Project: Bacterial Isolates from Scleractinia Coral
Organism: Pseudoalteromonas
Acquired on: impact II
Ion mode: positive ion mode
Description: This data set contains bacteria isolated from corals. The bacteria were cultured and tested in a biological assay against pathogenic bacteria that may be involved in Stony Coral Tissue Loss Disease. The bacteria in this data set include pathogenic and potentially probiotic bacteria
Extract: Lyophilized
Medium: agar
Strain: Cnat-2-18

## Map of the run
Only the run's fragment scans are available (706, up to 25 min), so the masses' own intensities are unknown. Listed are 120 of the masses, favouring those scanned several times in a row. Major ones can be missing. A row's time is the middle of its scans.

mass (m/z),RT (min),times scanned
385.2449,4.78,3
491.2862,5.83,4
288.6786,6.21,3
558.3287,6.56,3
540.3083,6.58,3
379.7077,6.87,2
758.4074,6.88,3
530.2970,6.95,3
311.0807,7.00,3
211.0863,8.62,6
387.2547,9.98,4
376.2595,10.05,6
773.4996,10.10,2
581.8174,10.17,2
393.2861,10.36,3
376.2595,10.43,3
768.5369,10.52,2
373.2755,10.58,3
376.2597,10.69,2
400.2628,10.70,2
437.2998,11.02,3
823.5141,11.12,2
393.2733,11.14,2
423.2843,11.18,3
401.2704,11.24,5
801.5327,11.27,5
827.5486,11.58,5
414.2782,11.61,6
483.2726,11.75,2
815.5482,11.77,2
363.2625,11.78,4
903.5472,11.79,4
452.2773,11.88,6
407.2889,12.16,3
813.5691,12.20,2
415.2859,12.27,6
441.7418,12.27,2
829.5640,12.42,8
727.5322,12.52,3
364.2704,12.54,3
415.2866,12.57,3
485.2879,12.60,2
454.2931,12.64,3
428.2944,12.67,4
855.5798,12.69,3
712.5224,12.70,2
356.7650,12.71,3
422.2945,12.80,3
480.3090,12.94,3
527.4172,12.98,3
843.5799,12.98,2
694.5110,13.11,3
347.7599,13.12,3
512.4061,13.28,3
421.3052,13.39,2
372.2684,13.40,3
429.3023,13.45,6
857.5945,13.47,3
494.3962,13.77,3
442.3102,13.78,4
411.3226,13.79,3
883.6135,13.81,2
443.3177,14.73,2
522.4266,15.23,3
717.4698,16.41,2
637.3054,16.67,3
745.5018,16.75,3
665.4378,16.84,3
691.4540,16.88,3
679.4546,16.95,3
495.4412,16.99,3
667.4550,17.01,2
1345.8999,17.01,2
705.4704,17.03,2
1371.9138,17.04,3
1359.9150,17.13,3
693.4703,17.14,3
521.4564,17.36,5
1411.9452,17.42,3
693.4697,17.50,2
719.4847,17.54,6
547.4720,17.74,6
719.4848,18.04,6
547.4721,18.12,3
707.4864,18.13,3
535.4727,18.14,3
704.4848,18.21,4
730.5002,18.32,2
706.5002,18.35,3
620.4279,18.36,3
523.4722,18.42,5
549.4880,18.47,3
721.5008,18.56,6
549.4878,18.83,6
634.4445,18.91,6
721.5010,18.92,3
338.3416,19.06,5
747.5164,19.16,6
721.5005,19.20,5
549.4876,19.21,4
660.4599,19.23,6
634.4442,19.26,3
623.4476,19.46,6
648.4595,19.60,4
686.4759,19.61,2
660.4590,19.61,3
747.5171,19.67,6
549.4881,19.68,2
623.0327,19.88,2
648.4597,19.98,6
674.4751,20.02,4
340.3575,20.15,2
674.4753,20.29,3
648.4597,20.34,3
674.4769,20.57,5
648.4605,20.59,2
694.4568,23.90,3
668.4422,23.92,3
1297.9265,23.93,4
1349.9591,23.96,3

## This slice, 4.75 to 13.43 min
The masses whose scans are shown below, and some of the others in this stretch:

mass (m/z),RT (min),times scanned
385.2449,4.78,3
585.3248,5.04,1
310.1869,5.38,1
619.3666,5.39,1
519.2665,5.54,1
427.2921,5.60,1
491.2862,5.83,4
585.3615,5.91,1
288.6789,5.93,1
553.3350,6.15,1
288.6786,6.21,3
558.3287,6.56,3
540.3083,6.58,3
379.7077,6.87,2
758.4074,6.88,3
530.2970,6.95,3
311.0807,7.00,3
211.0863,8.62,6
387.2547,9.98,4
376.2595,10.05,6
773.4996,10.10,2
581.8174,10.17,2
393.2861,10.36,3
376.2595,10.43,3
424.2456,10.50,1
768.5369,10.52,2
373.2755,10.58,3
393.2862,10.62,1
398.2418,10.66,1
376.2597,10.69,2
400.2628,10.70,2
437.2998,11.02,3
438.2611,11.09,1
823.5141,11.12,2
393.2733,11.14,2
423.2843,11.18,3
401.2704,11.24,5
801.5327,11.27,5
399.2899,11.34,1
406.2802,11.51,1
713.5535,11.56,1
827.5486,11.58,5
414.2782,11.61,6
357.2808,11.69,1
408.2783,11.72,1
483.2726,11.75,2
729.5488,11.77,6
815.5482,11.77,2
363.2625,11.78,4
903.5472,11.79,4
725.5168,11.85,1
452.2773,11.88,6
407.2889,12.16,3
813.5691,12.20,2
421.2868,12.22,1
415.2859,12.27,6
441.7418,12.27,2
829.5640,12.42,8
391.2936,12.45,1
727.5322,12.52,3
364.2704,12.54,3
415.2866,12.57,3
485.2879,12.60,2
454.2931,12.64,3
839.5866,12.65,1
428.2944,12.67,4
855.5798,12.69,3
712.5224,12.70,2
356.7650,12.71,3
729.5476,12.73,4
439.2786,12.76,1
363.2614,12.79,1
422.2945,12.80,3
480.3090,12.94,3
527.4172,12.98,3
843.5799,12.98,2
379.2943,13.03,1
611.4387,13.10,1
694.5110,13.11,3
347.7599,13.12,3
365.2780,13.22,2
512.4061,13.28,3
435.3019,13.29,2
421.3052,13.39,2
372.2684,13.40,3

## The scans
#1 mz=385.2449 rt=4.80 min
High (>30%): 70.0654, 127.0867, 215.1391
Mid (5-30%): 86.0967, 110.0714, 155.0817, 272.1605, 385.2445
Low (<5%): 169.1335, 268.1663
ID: Ion C18H33N4O5+, likely [M+H]+ of C18H32N4O5; structure open. Likely class: Polypeptides.
Fragment ions:
  70.0654 C4H8N+
  86.0967 C5H12N+
  110.0714 C5H8N3+
  127.0867 C6H11N2O+
  155.0817 C7H11N2O2+
  215.1391 C10H19N2O3+ (loss of C8H14N2O2)
  268.1663 C13H22N3O3+ (loss of C5H11NO2)
  272.1605 C12H22N3O4+ (loss of C6H11NO)
  385.2445 C18H33N4O5+ precursor
Possible structures for C18H32N4O5 [M+H]+ (probability):
  CC(C)CC(N)C(=O)NCC(=O)N1CCCC1C(=O)NC(C(=O)O)C(C)C (in silico), p=0.11
  CCC(C)C(N)C(=O)NCC(=O)N1CCCC1C(=O)NC(C(=O)O)C(C)C (in silico), p=0.09
  other, p=0.80

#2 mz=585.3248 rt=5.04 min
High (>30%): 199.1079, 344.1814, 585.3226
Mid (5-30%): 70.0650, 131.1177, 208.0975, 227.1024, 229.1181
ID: Ion C26H45N6O9+, likely [M+H]+ of C26H44N6O9; structure open. Likely class: Carboxylic acids and derivatives.
Fragment ions:
  70.0650 C4H8N+
  131.1177 C6H15N2O+
  199.1079 C9H15N2O3+
  208.0975 C11H14NO3+
  344.1814 C15H26N3O6+
  585.3226 C26H45N6O9+ precursor
Possible structures for C26H44N6O9 [M+H]+ (probability):
  CC(C)CC(N)C(=O)NC(CCC(N)=O)C(=O)N1CCCC1C(=O)NC(CCC(=O)O)C(=O)NC(C(=O)O)C(C)C (in silico), p=0.11
  CCC(C)C(N)C(=O)NC(CCC(N)=O)C(=O)N1CCCC1C(=O)NC(CCC(=O)O)C(=O)NC(C(=O)O)C(C)C (in silico), p=0.07
  other, p=0.82

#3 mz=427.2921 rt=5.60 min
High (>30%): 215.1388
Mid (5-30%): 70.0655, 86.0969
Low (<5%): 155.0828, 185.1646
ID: Ion C21H39N4O5+, likely [M+H]+ of C21H38N4O5; structure open. Likely class: Polypeptides.
Fragment ions:
  70.0655 C4H8N+
  86.0969 C5H12N+
  185.1646 C10H21N2O+
  215.1388 C10H19N2O3+
Possible structures for C21H38N4O5 [M+H]+ (probability):
  CC(C)CC(NC(=O)C(N)C(C)C)C(=O)N1CCCC1C(=O)NC(C(=O)O)C(C)C, p=0.15
  CCC(C)C(NC(=O)C(N)C(C)C)C(=O)N1CCCC1C(=O)NC(C(=O)O)C(C)C (in silico), p=0.07
  other, p=0.78

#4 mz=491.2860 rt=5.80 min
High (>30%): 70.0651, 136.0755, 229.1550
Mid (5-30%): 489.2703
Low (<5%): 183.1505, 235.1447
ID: Ion C25H39N4O6+, likely [M+H]+ of C25H38N4O6; structure open.
Fragment ions:
  70.0651 C4H8N+
  136.0755 C8H10NO+
  229.1550 C11H21N2O3+
  235.1447 C13H19N2O2+
Possible structures for C25H38N4O6 [M+H]+ (probability):
  tyrosyl-l-valyl-l-prolyl-l-leucine, CC(C)CC(NC(=O)C1CCCN1C(=O)C(NC(=O)C(N)Cc1ccc(O)cc1)C(C)C)C(=O)O, p=0.14
  CCC(C)C(NC(=O)C1CCCN1C(=O)C(NC(=O)C(N)Cc1ccc(O)cc1)C(C)C)C(=O)O (in silico), p=0.04
  other, p=0.82

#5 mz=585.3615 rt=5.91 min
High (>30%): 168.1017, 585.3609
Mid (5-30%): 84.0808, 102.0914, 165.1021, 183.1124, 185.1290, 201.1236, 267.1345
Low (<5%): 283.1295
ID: Ion formula C27H49N6O8+; adduct and structure open. Likely class: Macrolactams.
Fragment ions:
  84.0808 C5H10N+
  102.0914 C5H12NO+
  165.1021 C9H13N2O+
  168.1017 C9H14NO2+
  183.1124 C9H15N2O2+
  185.1290 C9H17N2O2+
  585.3609 C27H49N6O8+ precursor

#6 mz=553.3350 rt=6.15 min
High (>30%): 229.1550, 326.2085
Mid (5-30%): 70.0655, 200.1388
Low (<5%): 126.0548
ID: Ion C26H45N6O7+, likely [M+H]+ of C26H44N6O7; structure open. Likely class: Polypeptides.
Fragment ions:
  70.0655 C4H8N+
  126.0548 C6H8NO2+
  200.1388 C9H18N3O2+
  229.1550 C11H21N2O3+
Possible structures for C26H44N6O7 [M+H]+ (probability):
  CCC(C)C(NC(=O)C(N)CC(N)=O)C(=O)N1CCCC1C(=O)N1CCCC1C(=O)NC(CC(C)C)C(=O)O, p=0.47
  other, p=0.53

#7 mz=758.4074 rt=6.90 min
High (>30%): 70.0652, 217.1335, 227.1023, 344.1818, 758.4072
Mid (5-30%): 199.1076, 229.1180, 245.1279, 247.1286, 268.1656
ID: Ion C37H56N7O10+, likely [M+H]+ of C37H55N7O10; structure open. Likely class: Carboxylic acids and derivatives.
Fragment ions:
  70.0652 C4H8N+
  199.1076 C9H15N2O3+
  217.1335 C13H17N2O+
  227.1023 C10H15N2O4+
  229.1180 C10H17N2O4+
  245.1279 C14H17N2O2+
  268.1656 C13H22N3O3+
  758.4072 C37H56N7O10+ precursor
Possible structures for C37H55N7O10 [M+H]+ (probability):
  CC(NC(=O)C(N)C(C)C)C(=O)N1CCCC1C(=O)NC(Cc1ccccc1)C(=O)N1CCCC1C(=O)NC(CCC(=O)O)C(=O)NC(C(=O)O)C(C)C (in silico), p=0.19
  other, p=0.81

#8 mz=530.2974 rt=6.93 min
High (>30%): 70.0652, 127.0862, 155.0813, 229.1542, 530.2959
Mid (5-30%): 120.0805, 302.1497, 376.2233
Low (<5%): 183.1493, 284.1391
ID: Ion C27H40N5O6+, likely [M+H]+ of C27H39N5O6; structure open. Likely class: Polypeptides.
Fragment ions:
  70.0652 C4H8N+
  120.0805 C8H10N+
  127.0862 C6H11N2O+
  155.0813 C7H11N2O2+
  183.1493 C10H19N2O+
  229.1542 C11H21N2O3+
  284.1391 C16H18N3O2+
  302.1497 C16H20N3O3+
  376.2233 C20H30N3O4+ (loss of C7H10N2O2)
  530.2959 C27H40N5O6+ precursor
Possible structures for C27H39N5O6 [M+H]+ (probability):
  CCC(C)C(NC(=O)C1CCCN1C(=O)C(Cc1ccccc1)NC(=O)C1CCCN1C(=O)CN)C(=O)O, p=0.49
  CC(C)CC(NC(=O)C1CCCN1C(=O)C(Cc1ccccc1)NC(=O)C1CCCN1C(=O)CN)C(=O)O, p=0.21
  other, p=0.30

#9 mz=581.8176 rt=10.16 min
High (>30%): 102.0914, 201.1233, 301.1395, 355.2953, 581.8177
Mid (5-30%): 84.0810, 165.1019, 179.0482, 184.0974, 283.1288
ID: By mass alone: 84.0810 C5H10N+.

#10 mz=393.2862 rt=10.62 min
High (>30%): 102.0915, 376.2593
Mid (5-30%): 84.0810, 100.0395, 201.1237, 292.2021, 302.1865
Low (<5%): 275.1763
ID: Ion formula C21H37N4O3+; adduct and structure open.
Fragment ions:
  84.0810 C5H10N+
  100.0395 C4H6NO2+
  102.0915 C5H12NO+
  275.1763 C16H23N2O2+ (loss of C5H14N2O)
  292.2021 C16H26N3O2+ (loss of C5H11NO)
  302.1865 C19H26O3+•
  376.2593 C21H34N3O3+ (loss of NH3)

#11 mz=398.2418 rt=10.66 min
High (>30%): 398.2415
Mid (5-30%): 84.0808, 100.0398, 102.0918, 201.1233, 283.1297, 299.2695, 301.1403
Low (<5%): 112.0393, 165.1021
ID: Ion C21H33N3NaO3+, likely [M+Na]+ of C21H33N3O3; structure open. Another ion of the same compound would help confirm this.
Fragment ions:
  84.0808 C5H10N+
  100.0398 C4H6NO2+
  102.0918 C5H12NO+
  112.0393 C5H6NO2+
  165.1021 C9H13N2O+
  283.1297 C16H20NaO3+ (loss of C5H13N3)
  301.1403 C14H20N3NaO3+•
  398.2415 C21H33N3NaO3+ precursor

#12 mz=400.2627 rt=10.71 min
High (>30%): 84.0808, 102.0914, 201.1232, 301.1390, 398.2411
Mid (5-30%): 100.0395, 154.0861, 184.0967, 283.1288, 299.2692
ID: By mass alone: 100.0395 C4H6NO2+, 84.0808 C5H10N+. Candidate ion formulas, none certain: C20H38N3O3S+, score 0.09.

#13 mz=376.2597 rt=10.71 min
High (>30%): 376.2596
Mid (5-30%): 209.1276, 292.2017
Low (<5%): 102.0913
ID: Elutes with scan 11, and the two masses fit one molecule, C21H33N3O3, as [M+Na]+ there and [M+H]+ here. [M+H]+ of C21H33N3O3, probably CC(C)(C)C(=O)Nc1cc(NC(=O)C(C)(C)C)cc(NC(=O)C(C)(C)C)c1.
Fragment ions:
  102.0913 C5H12NO+ (*NC(=O)C(C)(C)C)
  209.1276 C11H17N2O2+ (loss of C10H17NO)
  292.2017 C16H26N3O2+ (*Nc1cc(NC(=O)C(C)(C)C)cc(NC(=O)C(C)(C)C)c1)
  376.2596 C21H34N3O3+ precursor
Possible structures for C21H33N3O3 [M+H]+ (probability):
  CC(C)(C)C(=O)Nc1cc(NC(=O)C(C)(C)C)cc(NC(=O)C(C)(C)C)c1, p=0.70
  N-[3,5-bis(2-methylbutanoylamino)phenyl]-2-methylbutanamide, CCC(C)C(=O)Nc1cc(NC(=O)C(C)CC)cc(NC(=O)C(C)CC)c1, p=0.04
  other, p=0.26

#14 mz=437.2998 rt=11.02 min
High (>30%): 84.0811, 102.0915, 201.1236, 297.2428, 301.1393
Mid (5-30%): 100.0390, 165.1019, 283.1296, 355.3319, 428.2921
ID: By mass alone: 102.0915 C5H12NO+, 100.0390 C4H6NO2+, 84.0811 C5H10N+.

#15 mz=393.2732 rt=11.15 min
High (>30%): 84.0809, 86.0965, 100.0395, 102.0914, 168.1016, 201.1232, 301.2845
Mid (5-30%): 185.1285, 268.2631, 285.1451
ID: By mass alone: 100.0395 C4H6NO2+, 86.0965 C5H12N+, 84.0809 C5H10N+. Candidate ion formulas, none certain: C22H37N2O4+, score 0.34.

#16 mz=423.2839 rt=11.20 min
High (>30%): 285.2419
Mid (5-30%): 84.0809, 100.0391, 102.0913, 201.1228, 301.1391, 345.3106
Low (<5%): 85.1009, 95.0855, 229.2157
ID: By mass alone: 100.0391 C4H6NO2+, 84.0809 C5H10N+. Candidate ion formulas, none certain: C23H39N2O5+, score 0.25.

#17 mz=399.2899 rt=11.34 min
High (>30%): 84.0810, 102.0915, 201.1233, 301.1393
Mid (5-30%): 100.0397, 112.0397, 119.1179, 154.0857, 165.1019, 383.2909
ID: By mass alone: 119.1179 C5H15N2O+, 112.0397 C5H6NO2+, 102.0915 C5H12NO+, 100.0397 C4H6NO2+, 84.0810 C5H10N+.

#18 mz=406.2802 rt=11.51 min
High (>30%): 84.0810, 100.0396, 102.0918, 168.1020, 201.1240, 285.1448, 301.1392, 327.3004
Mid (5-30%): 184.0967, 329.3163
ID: By mass alone: 102.0918 C5H12NO+, 100.0396 C4H6NO2+, 84.0810 C5H10N+.

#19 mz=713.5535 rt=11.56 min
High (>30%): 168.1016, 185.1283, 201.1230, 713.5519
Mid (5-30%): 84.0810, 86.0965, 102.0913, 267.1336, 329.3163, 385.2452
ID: By mass alone: 86.0965 C5H12N+, 84.0810 C5H10N+.

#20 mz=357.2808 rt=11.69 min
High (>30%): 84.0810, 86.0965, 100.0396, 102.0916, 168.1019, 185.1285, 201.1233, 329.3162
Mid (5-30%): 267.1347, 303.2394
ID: By mass alone: 102.0916 C5H12NO+, 100.0396 C4H6NO2+, 86.0965 C5H12N+, 84.0810 C5H10N+.

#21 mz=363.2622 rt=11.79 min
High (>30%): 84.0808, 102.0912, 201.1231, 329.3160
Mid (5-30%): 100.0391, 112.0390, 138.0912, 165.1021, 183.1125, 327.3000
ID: By mass alone: 112.0390 C5H6NO2+, 100.0391 C4H6NO2+, 84.0808 C5H10N+. Candidate ion formulas, none certain: C21H35N2O3+, score 0.22.

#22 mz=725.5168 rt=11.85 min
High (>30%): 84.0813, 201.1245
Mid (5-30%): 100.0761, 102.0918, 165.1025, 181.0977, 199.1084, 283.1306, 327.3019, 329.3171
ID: By mass alone: 102.0918 C5H12NO+, 100.0761 C5H10NO+, 84.0813 C5H10N+.

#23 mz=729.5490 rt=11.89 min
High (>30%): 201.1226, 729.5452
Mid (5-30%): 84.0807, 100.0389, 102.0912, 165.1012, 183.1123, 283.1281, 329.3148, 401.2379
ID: Ion C37H73N6O8+, likely [M+H]+ of C37H72N6O8; structure open. Likely class: Fatty Acyls.
Fragment ions:
  84.0807 C5H10N+
  100.0389 C4H6NO2+
  102.0912 C5H12NO+
  165.1012 C9H13N2O+
  183.1123 C9H15N2O2+
  283.1281 C13H19N2O5+
  729.5452 C37H73N6O8+ precursor

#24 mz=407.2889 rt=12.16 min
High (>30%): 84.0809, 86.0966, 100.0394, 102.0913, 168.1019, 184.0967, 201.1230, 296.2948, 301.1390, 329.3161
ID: By mass alone: 100.0394 C4H6NO2+, 86.0966 C5H12N+, 84.0809 C5H10N+.

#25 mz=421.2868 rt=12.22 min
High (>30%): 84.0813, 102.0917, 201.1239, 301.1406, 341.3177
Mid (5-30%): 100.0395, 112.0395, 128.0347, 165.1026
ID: By mass alone: 128.0347 C5H6NO3+, 112.0395 C5H6NO2+, 102.0917 C5H12NO+, 100.0395 C4H6NO2+, 84.0813 C5H10N+.

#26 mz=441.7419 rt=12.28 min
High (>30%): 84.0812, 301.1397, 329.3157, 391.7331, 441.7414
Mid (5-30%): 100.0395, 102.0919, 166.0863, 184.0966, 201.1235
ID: By mass alone: 102.0919 C5H12NO+, 100.0395 C4H6NO2+, 84.0812 C5H10N+.

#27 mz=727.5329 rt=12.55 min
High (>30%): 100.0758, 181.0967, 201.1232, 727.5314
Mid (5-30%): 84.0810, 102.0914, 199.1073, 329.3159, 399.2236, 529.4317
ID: Ion C37H71N6O8+, likely [M+H]+ of C37H70N6O8; structure open. Likely class: Fatty Acyls.
Fragment ions:
  84.0810 C5H10N+
  100.0758 C5H10NO+
  102.0914 C5H12NO+
  181.0967 C9H13N2O2+
  199.1073 C9H15N2O3+
  329.3159 C19H41N2O2+
  399.2236 C18H31N4O6+
  529.4317 C28H57N4O5+ (loss of C9H14N2O3)
  727.5314 C37H71N6O8+ precursor

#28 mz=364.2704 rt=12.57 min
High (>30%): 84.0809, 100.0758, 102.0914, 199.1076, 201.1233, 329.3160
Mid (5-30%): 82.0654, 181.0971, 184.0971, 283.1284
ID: By mass alone: 84.0809 C5H10N+, 82.0654 C5H8N+.

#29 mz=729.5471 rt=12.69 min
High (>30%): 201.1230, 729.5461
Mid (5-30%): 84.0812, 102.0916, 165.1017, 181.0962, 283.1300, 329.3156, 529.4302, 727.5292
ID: Ion C37H73N6O8+, likely [M+H]+ of C37H72N6O8; structure open. Likely class: Fatty Acyls.
Fragment ions:
  84.0812 C5H10N+
  102.0916 C5H12NO+
  165.1017 C9H13N2O+
  181.0962 C9H13N2O2+
  329.3156 C19H41N2O2+
  529.4302 C28H57N4O5+
  729.5461 C37H73N6O8+ precursor

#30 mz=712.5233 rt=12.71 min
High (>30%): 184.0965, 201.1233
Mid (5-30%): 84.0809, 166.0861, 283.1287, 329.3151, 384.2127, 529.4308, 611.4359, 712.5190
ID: Ion C37H70N5O8+, likely [M+H]+ of C37H69N5O8; structure open. Likely class: Fatty Acyls.
Fragment ions:
  84.0809 C5H10N+
  166.0861 C9H12NO2+
  184.0965 C9H14NO3+
  283.1287 C13H19N2O5+
  329.3151 C19H41N2O2+
  384.2127 C18H30N3O6+
  529.4308 C28H57N4O5+ (loss of C9H13NO3)
  611.4359 C32H59N4O7+ (loss of C5H11NO)
  712.5190 C37H70N5O8+ precursor
Possible structures for C37H69N5O8 [M+H]+ (probability):
  CCCCCCCCCCCCCC(=O)NCCCCCN(O)C(=O)CCC(=O)NCCCCCN(O)C(=O)CCC(=O)NCCCCC=O (in silico), p=0.12
  other, p=0.88

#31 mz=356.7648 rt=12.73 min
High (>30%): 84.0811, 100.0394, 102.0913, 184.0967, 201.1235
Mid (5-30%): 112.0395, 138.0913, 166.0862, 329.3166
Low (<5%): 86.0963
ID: By mass alone: 112.0395 C5H6NO2+, 100.0394 C4H6NO2+, 84.0811 C5H10N+.

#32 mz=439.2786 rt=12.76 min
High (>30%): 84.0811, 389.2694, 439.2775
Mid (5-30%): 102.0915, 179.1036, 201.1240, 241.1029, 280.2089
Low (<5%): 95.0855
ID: By mass alone: 95.0855 C7H11+, 84.0811 C5H10N+.

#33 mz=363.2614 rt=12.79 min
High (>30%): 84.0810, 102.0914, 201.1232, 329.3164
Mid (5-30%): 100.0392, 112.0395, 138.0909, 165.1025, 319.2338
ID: By mass alone: 112.0395 C5H6NO2+, 100.0392 C4H6NO2+, 84.0810 C5H10N+.

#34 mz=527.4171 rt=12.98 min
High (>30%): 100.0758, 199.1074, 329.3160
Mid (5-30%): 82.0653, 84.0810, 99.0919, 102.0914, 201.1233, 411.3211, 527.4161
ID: Ion formula probably C28H55N4O5+.
Fragment ions:
  82.0653 C5H8N+
  84.0810 C5H10N+
  99.0919 C5H11N2+
  100.0758 C5H10NO+
  102.0914 C5H12NO+
  199.1074 C9H15N2O3+
  329.3160 C19H41N2O2+ (loss of C9H14N2O3)
  411.3211 C23H43N2O4+ (loss of C5H12N2O)
  527.4161 C28H55N4O5+ precursor

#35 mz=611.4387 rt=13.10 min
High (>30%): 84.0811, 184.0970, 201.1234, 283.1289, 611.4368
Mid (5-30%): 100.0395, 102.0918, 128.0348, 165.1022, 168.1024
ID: By mass alone: 128.0348 C5H6NO3+, 102.0918 C5H12NO+, 100.0395 C4H6NO2+, 84.0811 C5H10N+. Candidate ion formulas, none certain: C32H59N4O7+, score 0.14.

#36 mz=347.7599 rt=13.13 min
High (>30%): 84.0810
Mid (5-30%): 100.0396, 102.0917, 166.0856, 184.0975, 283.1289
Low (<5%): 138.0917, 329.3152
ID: By mass alone: 102.0917 C5H12NO+, 100.0396 C4H6NO2+, 84.0810 C5H10N+.

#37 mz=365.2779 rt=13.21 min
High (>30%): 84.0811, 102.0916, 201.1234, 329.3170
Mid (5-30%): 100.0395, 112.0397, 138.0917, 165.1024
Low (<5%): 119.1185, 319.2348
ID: By mass alone: 138.0917 C8H12NO+, 112.0397 C5H6NO2+, 102.0916 C5H12NO+, 100.0395 C4H6NO2+, 84.0811 C5H10N+. Candidate ion formulas, none certain: C21H37N2O3+, score 0.37.

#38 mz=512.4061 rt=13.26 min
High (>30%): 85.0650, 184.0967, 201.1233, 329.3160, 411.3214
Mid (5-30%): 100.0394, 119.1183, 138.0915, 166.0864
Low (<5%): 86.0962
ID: Ion formula probably C28H54N3O5+.
Fragment ions:
  85.0650 C5H9O+
  86.0962 C5H12N+
  100.0394 C4H6NO2+
  119.1183 C5H15N2O+
  138.0915 C8H12NO+
  166.0864 C9H12NO2+
  184.0967 C9H14NO3+
  329.3160 C19H41N2O2+ (loss of C9H13NO3)
  411.3214 C23H43N2O4+ (loss of C5H11NO)

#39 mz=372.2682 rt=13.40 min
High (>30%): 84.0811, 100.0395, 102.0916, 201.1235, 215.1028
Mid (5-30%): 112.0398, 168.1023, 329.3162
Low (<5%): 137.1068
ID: By mass alone: 112.0398 C5H6NO2+, 102.0916 C5H12NO+, 100.0395 C4H6NO2+, 84.0811 C5H10N+.

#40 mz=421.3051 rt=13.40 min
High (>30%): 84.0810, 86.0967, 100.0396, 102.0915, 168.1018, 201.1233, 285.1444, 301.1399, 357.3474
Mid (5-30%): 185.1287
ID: By mass alone: 102.0915 C5H12NO+, 100.0396 C4H6NO2+, 86.0967 C5H12N+, 84.0810 C5H10N+.

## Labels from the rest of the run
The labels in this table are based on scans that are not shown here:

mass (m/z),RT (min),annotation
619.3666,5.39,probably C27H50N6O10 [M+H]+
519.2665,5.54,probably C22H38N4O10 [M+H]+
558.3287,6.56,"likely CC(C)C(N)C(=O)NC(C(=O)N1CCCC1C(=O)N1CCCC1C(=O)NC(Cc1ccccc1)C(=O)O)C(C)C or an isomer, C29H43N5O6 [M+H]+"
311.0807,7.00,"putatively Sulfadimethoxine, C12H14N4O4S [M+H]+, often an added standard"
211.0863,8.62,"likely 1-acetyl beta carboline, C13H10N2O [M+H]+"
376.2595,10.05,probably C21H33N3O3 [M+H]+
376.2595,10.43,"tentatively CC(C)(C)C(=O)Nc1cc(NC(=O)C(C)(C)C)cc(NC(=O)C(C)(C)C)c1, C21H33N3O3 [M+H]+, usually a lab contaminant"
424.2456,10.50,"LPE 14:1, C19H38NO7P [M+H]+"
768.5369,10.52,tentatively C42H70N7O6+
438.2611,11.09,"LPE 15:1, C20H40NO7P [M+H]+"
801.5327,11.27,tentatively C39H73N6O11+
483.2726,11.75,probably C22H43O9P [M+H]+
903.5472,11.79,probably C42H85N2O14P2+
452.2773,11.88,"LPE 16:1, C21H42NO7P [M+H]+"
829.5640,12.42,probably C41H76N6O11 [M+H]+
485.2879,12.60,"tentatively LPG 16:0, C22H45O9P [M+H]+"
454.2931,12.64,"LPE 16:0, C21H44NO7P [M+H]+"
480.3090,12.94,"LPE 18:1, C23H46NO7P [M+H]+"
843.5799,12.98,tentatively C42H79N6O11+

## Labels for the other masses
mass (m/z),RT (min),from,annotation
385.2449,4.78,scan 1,probably C18H32N4O5 [M+H]+
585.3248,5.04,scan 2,probably C26H44N6O9 [M+H]+
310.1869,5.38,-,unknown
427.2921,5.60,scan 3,probably C21H38N4O5 [M+H]+
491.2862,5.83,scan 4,probably C25H38N4O6 [M+H]+
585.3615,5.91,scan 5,C27H49N6O8+
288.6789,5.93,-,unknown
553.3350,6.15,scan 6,probably C26H44N6O7 [M+H]+
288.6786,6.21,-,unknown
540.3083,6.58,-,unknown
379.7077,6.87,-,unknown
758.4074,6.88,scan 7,probably C37H55N7O10 [M+H]+
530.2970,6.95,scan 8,probably C27H39N5O6 [M+H]+
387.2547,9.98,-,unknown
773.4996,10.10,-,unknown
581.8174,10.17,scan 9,unknown
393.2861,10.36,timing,"probably [M+NH4]+ of the molecule that gives 376.2595 (C21H33N3O3), usually a lab contaminant"
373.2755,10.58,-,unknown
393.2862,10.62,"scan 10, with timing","probably [M+NH4]+ of the molecule that gives 376.2597 (C21H33N3O3), usually a lab contaminant"
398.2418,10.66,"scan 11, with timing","probably [M+Na]+ of the molecule that gives 376.2597 (C21H33N3O3), usually a lab contaminant"
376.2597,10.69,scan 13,"likely CC(C)(C)C(=O)Nc1cc(NC(=O)C(C)(C)C)cc(NC(=O)C(C)(C)C)c1, C21H33N3O3 [M+H]+, usually a lab contaminant"
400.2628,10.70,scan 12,unknown
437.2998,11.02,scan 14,unknown
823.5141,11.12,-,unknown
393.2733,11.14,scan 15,unknown
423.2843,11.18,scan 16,unknown
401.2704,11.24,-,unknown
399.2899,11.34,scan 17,unknown
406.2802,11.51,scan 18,unknown
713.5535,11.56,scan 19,unknown
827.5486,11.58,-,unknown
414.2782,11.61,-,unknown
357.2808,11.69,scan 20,unknown
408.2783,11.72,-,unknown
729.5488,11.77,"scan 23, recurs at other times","probably C37H72N6O8 [M+H]+ (perhaps background, or a peak's tail)"
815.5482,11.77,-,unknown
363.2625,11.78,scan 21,unknown
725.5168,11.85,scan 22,unknown
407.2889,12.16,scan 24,unknown
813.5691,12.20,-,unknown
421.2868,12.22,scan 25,unknown
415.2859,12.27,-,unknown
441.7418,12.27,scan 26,unknown
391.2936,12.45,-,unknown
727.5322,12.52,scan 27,probably C37H70N6O8 [M+H]+
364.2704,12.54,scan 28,unknown
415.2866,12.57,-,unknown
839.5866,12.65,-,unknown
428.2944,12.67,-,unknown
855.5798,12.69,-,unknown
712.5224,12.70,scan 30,probably C37H69N5O8 [M+H]+
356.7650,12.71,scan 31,unknown
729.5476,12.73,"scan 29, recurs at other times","probably C37H72N6O8 [M+H]+ (perhaps background, or a peak's tail)"
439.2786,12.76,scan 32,unknown
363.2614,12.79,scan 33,unknown
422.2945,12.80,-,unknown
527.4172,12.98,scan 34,tentatively C28H55N4O5+
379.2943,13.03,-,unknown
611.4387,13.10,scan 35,unknown
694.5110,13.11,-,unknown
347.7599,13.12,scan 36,unknown
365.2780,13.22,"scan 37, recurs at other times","unknown (perhaps background, or a peak's tail)"
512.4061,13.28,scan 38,tentatively C28H54N3O5+
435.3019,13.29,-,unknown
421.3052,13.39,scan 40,unknown
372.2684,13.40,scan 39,unknown

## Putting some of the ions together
- At 10.43 min, 2 masses probably come from one molecule, tentatively CC(C)(C)C(=O)Nc1cc(NC(=O)C(C)(C)C)cc(NC(=O)C(C)(C)C)c1 (C21H33N3O3), usually a lab contaminant: 376.2595 [M+H]+ and 393.2861 [M+NH4]+.
- At 10.69 min, 3 masses probably come from one molecule, likely CC(C)(C)C(=O)Nc1cc(NC(=O)C(C)(C)C)cc(NC(=O)C(C)(C)C)c1 (C21H33N3O3), usually a lab contaminant: 376.2597 [M+H]+, 398.2418 [M+Na]+ and 393.2862 [M+NH4]+.